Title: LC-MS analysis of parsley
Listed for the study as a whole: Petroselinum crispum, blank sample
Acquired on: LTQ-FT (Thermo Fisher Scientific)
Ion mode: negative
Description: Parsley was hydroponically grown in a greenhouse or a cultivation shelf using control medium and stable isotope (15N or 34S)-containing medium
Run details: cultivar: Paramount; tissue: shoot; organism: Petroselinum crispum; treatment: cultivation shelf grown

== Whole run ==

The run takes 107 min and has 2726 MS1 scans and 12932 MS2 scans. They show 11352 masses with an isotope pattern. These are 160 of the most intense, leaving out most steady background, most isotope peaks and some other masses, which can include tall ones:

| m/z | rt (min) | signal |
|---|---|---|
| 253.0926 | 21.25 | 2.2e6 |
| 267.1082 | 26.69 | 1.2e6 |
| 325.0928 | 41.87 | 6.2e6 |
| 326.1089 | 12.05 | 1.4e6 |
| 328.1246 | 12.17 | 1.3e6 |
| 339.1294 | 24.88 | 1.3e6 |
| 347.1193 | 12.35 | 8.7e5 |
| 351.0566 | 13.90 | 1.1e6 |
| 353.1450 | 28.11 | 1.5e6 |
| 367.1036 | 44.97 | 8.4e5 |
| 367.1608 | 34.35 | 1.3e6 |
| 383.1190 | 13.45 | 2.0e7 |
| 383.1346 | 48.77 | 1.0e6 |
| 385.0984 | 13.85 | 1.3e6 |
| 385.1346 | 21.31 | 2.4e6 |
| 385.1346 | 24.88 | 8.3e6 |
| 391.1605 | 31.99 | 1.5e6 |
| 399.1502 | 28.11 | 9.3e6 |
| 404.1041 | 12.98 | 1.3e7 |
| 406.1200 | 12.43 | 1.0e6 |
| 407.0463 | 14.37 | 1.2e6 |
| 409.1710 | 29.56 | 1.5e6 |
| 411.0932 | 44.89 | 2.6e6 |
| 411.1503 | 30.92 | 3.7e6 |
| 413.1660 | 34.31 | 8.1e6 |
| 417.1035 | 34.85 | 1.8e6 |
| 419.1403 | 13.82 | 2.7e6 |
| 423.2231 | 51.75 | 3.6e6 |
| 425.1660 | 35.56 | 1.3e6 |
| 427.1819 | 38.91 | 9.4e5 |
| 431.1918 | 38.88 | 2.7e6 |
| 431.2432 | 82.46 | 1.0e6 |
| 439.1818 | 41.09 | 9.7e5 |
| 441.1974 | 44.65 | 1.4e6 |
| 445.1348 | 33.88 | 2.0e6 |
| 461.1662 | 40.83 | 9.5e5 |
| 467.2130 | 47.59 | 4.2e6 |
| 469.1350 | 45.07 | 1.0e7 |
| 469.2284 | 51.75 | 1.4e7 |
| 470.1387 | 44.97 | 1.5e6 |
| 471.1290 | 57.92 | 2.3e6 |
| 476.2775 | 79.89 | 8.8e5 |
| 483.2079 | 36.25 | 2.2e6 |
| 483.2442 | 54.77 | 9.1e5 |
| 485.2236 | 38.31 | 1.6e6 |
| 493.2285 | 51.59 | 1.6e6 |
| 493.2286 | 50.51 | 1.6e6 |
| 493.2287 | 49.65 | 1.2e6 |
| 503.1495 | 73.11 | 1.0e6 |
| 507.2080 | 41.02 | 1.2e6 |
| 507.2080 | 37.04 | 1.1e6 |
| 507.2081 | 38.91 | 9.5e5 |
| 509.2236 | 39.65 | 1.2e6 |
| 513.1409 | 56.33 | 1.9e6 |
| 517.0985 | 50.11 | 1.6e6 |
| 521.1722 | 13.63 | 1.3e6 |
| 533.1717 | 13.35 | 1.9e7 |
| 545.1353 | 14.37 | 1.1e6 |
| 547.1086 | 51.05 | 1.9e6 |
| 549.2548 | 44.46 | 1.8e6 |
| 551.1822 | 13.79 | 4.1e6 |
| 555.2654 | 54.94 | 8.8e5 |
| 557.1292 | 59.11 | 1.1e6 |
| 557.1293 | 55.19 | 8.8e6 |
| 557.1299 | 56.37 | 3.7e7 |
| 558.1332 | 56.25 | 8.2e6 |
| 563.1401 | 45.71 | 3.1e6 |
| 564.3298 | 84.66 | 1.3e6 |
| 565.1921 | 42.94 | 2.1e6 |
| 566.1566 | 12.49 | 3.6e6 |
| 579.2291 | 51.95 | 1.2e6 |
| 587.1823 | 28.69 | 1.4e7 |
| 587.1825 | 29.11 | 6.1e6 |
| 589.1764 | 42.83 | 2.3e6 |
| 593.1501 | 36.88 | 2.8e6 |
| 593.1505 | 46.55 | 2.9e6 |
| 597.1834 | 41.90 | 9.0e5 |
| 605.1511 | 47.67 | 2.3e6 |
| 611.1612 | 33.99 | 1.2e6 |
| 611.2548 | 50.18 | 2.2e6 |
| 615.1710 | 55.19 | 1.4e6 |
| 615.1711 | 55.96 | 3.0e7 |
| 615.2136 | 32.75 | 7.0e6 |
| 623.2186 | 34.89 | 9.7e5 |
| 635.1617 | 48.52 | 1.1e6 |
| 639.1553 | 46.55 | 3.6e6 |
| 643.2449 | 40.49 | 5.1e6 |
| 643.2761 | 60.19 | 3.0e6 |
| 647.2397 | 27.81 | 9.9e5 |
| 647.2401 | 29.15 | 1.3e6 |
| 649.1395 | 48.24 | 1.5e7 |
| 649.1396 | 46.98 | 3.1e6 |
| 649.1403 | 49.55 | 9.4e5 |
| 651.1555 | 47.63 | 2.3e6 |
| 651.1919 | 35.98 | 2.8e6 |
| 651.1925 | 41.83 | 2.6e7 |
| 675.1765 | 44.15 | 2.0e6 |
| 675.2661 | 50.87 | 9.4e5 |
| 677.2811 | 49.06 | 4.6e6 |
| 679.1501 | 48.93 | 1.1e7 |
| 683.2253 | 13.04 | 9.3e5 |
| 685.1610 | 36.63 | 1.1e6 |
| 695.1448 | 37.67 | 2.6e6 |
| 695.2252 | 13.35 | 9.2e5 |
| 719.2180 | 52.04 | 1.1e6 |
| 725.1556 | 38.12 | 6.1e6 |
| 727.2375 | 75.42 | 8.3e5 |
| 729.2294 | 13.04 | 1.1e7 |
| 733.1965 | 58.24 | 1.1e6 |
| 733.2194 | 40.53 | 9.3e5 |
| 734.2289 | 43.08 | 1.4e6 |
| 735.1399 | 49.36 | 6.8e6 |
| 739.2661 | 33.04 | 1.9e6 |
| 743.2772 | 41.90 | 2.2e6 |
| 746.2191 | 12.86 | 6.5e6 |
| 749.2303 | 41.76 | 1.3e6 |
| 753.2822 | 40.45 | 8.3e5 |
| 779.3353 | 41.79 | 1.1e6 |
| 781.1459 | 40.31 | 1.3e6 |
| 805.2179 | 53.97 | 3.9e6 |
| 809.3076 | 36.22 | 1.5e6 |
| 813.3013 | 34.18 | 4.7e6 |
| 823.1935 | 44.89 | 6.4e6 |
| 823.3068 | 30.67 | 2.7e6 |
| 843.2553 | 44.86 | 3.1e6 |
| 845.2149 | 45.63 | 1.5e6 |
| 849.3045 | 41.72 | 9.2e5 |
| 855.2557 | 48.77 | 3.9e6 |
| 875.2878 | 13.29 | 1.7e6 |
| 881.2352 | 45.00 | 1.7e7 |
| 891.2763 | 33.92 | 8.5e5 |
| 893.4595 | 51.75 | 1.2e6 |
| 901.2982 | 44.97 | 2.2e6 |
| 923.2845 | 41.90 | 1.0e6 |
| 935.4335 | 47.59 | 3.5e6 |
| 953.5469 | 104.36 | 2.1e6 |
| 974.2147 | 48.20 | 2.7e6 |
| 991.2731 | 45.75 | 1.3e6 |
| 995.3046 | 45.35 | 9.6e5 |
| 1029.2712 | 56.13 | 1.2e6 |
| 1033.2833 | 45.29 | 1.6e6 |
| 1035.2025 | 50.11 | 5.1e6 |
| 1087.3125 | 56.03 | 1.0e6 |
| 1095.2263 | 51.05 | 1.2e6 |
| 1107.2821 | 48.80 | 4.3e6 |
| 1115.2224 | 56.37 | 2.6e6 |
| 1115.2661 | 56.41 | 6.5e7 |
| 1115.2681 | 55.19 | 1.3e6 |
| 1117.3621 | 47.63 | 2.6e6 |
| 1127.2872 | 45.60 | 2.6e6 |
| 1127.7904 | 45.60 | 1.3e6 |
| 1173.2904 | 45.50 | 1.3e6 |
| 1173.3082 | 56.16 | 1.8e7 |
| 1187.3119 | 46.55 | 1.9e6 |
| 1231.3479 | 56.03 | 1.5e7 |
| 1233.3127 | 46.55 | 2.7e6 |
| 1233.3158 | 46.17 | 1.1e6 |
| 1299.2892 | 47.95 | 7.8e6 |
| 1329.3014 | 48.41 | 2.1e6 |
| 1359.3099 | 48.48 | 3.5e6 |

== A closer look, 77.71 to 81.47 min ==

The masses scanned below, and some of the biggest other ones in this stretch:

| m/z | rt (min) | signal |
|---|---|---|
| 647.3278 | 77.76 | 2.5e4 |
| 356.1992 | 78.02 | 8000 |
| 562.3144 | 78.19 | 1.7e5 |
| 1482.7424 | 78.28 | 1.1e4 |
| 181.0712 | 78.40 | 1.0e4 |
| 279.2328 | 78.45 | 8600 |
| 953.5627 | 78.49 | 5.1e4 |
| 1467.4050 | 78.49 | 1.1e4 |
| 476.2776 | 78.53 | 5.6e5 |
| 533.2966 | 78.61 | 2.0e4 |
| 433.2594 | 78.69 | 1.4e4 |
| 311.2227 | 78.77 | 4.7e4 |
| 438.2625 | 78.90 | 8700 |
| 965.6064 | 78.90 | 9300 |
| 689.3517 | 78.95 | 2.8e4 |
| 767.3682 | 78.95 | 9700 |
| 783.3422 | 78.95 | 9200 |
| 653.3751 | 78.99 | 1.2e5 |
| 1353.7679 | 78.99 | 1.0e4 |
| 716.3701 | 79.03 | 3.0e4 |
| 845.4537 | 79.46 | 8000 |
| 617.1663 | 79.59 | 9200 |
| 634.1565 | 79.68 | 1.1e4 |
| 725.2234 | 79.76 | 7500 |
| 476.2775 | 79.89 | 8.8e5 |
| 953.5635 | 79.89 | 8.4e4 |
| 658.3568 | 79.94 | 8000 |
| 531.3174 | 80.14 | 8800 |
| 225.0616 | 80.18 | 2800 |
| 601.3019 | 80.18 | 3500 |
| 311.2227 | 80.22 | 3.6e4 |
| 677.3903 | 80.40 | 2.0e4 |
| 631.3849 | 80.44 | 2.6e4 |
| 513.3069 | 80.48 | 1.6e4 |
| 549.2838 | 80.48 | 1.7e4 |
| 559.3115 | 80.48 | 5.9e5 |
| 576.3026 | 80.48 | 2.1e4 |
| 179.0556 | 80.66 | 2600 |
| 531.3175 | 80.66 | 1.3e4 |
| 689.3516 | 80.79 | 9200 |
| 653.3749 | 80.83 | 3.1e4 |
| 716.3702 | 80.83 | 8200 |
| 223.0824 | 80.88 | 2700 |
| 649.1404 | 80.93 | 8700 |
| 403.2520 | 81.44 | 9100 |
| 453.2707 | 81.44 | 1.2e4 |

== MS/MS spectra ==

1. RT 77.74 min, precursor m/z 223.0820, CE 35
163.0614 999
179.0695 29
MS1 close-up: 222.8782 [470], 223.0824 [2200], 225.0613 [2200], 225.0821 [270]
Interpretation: Composition C8H15O7-; not identified further. (p = 0.90).
Annotated peaks: 163.0614 = C6H11O5- loss of C2H4O2

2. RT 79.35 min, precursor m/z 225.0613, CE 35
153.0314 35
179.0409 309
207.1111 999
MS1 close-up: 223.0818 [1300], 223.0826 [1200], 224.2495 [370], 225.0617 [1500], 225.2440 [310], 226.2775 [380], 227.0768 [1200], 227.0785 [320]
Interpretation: Best ion formula, uncertain: C7H13O8-. This scan alone may not settle the call. Much of the strong signal is not assigned to this ion.

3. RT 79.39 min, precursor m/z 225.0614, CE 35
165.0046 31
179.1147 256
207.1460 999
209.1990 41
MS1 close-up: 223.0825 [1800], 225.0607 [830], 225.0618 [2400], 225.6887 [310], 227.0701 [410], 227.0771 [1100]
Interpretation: Best ion formula, uncertain: C7H13O8-. Much of the strong signal is not assigned to this ion.

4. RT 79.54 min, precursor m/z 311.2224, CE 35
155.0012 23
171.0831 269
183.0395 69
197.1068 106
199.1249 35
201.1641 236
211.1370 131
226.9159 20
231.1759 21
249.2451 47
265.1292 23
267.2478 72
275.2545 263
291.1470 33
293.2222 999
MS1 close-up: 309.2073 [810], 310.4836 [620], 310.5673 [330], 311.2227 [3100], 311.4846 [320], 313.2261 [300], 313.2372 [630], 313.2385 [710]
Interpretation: Best ion formula, uncertain: C18H31O4-. Much of the strong signal is not assigned to this ion.

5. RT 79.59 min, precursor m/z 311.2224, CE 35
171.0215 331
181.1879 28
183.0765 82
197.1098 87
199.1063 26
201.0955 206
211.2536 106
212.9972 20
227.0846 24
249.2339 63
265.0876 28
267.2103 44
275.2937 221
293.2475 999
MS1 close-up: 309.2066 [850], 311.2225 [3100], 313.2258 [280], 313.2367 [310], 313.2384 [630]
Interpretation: Best ion formula, uncertain: C18H31O4-. Much of the strong signal is not assigned to this ion.

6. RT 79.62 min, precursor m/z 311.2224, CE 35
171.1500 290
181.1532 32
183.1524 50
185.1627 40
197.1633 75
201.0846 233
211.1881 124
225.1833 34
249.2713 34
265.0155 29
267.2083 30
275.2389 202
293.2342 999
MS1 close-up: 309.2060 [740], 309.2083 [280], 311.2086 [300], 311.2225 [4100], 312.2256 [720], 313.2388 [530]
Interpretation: Best ion formula, uncertain: C18H31O4-. Much of the strong signal is not assigned to this ion.

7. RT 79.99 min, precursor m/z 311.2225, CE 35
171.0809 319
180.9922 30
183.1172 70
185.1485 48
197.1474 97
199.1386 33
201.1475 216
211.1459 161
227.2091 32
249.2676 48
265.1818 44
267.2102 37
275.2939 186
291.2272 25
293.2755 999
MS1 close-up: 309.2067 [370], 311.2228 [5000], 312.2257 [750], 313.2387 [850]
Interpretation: Best ion formula, uncertain: C18H31O4-. Much of the strong signal is not assigned to this ion.

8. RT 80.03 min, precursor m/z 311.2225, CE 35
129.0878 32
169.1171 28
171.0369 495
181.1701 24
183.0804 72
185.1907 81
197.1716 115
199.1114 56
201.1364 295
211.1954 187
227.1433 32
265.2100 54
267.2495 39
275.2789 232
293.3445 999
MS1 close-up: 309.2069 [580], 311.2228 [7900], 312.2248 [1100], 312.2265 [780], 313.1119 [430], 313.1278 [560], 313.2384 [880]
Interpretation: Best ion formula, uncertain: C18H31O4-. Much of the strong signal is not assigned to this ion.

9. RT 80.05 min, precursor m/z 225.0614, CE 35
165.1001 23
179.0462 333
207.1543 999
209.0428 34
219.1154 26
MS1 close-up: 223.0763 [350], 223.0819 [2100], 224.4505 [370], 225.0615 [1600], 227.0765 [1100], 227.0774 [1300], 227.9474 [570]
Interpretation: Best ion formula, uncertain: C7H13O8-. Much of the strong signal is not assigned to this ion.

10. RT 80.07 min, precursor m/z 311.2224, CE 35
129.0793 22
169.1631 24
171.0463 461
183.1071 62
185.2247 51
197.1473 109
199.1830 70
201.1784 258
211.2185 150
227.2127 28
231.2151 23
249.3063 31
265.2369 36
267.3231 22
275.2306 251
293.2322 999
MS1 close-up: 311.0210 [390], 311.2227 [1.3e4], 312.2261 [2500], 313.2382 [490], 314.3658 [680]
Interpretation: Best ion formula, uncertain: C18H31O4-. Much of the strong signal is not assigned to this ion.

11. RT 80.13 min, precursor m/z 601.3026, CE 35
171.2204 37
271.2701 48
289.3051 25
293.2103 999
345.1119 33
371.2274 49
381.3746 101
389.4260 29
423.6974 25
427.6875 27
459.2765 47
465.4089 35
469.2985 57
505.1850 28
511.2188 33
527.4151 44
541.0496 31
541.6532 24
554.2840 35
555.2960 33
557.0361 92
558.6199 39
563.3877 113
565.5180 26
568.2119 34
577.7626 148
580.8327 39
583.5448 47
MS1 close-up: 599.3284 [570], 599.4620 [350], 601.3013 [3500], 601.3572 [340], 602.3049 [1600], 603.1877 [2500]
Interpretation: Best ion formula, uncertain: C33H45O10-.

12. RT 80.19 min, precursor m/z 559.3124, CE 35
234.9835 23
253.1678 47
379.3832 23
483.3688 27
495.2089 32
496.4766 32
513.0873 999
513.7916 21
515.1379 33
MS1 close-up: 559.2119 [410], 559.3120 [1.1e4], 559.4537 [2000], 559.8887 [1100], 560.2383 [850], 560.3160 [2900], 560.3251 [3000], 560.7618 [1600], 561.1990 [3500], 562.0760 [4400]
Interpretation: Best ion formula, uncertain: C28H47O11-. This scan alone may not settle the call. Much of the strong signal is not assigned to this ion.

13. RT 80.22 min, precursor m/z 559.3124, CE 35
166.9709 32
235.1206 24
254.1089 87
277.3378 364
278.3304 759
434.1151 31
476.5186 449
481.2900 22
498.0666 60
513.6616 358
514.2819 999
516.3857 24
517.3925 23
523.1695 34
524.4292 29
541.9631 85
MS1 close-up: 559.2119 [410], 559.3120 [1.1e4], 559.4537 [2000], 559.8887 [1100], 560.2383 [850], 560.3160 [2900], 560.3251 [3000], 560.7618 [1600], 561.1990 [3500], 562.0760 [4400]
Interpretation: Best ion formula, uncertain: C28H47O11-. This scan alone may not settle the call. Much of the strong signal is not assigned to this ion.

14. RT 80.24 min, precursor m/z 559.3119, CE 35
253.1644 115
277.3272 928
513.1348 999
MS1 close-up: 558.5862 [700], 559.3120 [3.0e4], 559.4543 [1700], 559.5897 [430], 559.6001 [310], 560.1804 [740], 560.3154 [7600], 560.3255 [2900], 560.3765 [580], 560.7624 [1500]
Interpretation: Best ion formula, uncertain: C28H47O11-. Much of the strong signal is not assigned to this ion.

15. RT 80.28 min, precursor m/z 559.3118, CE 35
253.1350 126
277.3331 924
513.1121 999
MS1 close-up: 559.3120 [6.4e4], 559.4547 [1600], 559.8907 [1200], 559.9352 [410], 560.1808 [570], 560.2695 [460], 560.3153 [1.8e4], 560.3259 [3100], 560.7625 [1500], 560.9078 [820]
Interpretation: Best ion formula, uncertain: C28H47O11-. This scan alone may not settle the call. Much of the strong signal is not assigned to this ion.

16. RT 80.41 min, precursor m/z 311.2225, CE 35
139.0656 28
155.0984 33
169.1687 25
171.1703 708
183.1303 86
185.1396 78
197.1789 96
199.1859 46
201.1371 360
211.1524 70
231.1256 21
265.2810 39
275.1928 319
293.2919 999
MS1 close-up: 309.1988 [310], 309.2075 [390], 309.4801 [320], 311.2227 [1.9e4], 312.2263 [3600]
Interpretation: Best ion formula, uncertain: C18H31O4-. Much of the strong signal is not assigned to this ion.

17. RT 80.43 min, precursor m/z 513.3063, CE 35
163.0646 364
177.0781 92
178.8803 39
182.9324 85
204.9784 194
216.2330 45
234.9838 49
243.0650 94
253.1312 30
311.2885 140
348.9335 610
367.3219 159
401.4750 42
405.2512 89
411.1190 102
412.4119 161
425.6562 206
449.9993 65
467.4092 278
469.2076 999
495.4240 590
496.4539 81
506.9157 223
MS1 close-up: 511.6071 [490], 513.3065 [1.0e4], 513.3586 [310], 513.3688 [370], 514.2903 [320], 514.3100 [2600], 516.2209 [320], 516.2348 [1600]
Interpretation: This mass peaks at the same time as that of scan 12, and the two masses fit one molecule, C27H46O9, as [M+HCOO]- there and [M-H]- here. So this ion is probably C27H45O9-.

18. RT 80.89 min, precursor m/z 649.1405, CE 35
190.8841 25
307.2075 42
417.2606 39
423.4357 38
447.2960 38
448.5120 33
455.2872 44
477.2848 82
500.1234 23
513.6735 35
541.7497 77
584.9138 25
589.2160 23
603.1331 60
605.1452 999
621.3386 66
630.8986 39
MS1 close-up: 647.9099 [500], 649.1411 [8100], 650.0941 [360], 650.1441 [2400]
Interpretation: Best ion formula, uncertain: C29H29O17-.

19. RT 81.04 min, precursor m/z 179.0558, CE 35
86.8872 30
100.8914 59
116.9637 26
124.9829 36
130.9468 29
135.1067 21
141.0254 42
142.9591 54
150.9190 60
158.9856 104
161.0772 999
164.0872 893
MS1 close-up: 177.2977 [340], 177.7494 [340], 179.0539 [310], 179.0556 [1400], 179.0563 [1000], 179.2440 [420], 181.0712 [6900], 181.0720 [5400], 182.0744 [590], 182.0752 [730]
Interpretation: Best ion formula, uncertain: C6H11O6-. This ion alone may not settle the call. Much of the strong signal is not assigned to this ion. The spectrum may be mixed.

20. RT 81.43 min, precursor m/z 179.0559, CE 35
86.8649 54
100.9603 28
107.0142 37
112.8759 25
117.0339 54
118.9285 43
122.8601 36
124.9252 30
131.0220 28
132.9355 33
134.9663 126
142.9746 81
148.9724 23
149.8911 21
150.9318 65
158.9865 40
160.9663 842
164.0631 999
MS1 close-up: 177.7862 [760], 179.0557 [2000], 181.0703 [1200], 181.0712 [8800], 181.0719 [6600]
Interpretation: Best ion formula, uncertain: C6H11O6-. Much of the strong signal is not assigned to this ion.

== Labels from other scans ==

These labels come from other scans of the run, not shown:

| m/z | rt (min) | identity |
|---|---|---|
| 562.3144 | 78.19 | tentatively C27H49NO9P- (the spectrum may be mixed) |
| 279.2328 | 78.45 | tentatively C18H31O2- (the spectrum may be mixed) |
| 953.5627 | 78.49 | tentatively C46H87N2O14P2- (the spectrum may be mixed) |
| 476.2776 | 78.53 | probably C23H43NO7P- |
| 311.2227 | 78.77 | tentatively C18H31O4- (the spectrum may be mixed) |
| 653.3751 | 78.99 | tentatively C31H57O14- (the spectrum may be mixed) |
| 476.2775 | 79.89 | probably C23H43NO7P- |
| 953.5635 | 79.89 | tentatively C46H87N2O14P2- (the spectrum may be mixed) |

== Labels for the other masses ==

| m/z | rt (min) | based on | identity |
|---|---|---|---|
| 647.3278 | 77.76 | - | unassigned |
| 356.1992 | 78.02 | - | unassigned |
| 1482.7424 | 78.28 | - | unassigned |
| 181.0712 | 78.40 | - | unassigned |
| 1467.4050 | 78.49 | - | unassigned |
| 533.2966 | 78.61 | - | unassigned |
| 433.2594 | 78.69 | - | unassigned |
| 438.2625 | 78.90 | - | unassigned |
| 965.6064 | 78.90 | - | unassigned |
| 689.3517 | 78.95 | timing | probably [M+Cl]- of the molecule that gives 653.3751 (tentatively C31H58O14) |
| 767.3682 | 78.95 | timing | probably [M+CF3COO]- of the molecule that gives 653.3751 (tentatively C31H58O14) |
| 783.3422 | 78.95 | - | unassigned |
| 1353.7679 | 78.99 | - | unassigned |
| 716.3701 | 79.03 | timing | probably [M+NO3]- of the molecule that gives 653.3751 (tentatively C31H58O14) |
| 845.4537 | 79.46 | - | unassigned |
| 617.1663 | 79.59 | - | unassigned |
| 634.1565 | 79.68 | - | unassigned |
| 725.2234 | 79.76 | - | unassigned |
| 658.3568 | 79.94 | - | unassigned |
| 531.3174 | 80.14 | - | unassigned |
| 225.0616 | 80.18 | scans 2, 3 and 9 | tentatively C7H13O8- (the spectrum may be mixed) |
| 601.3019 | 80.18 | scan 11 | tentatively C33H45O10- |
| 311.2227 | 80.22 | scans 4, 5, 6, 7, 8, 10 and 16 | tentatively C18H31O4- (the spectrum may be mixed) |
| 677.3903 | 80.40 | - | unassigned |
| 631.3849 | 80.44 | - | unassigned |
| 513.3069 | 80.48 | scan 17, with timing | probably [M-H]- of the molecule that gives 559.3115 (tentatively C27H46O9) |
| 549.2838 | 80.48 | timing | probably [M+Cl]- of the molecule that gives 559.3115 (tentatively C27H46O9) |
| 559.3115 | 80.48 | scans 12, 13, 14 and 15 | tentatively C28H47O11- (the spectrum may be mixed), which with 513.3069, 549.2838 and 576.3026 fits [M+HCOO]- of C27H46O9 |
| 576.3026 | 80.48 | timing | probably [M+NO3]- of the molecule that gives 559.3115 (tentatively C27H46O9) |
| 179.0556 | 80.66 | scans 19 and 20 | tentatively C6H11O6- (the spectrum may be mixed) |
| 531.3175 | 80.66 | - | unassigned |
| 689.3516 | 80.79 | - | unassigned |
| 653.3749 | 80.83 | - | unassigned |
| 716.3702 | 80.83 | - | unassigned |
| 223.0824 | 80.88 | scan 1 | C8H15O7- |
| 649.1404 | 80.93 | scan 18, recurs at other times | tentatively C29H29O17- (perhaps background, or a peak's tail) |
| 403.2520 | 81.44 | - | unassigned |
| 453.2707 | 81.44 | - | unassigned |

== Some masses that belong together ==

- At 78.99 min, 4 masses probably come from one molecule, C31H58O14: 653.3751 [M-H]-, 689.3517 [M+Cl]-, 716.3701 [M+NO3]- and 767.3682 [M+CF3COO]-.
- At 80.48 min, 4 masses probably come from one molecule, C27H46O9: 559.3115 [M+HCOO]-, 513.3069 [M-H]-, 549.2838 [M+Cl]- and 576.3026 [M+NO3]-.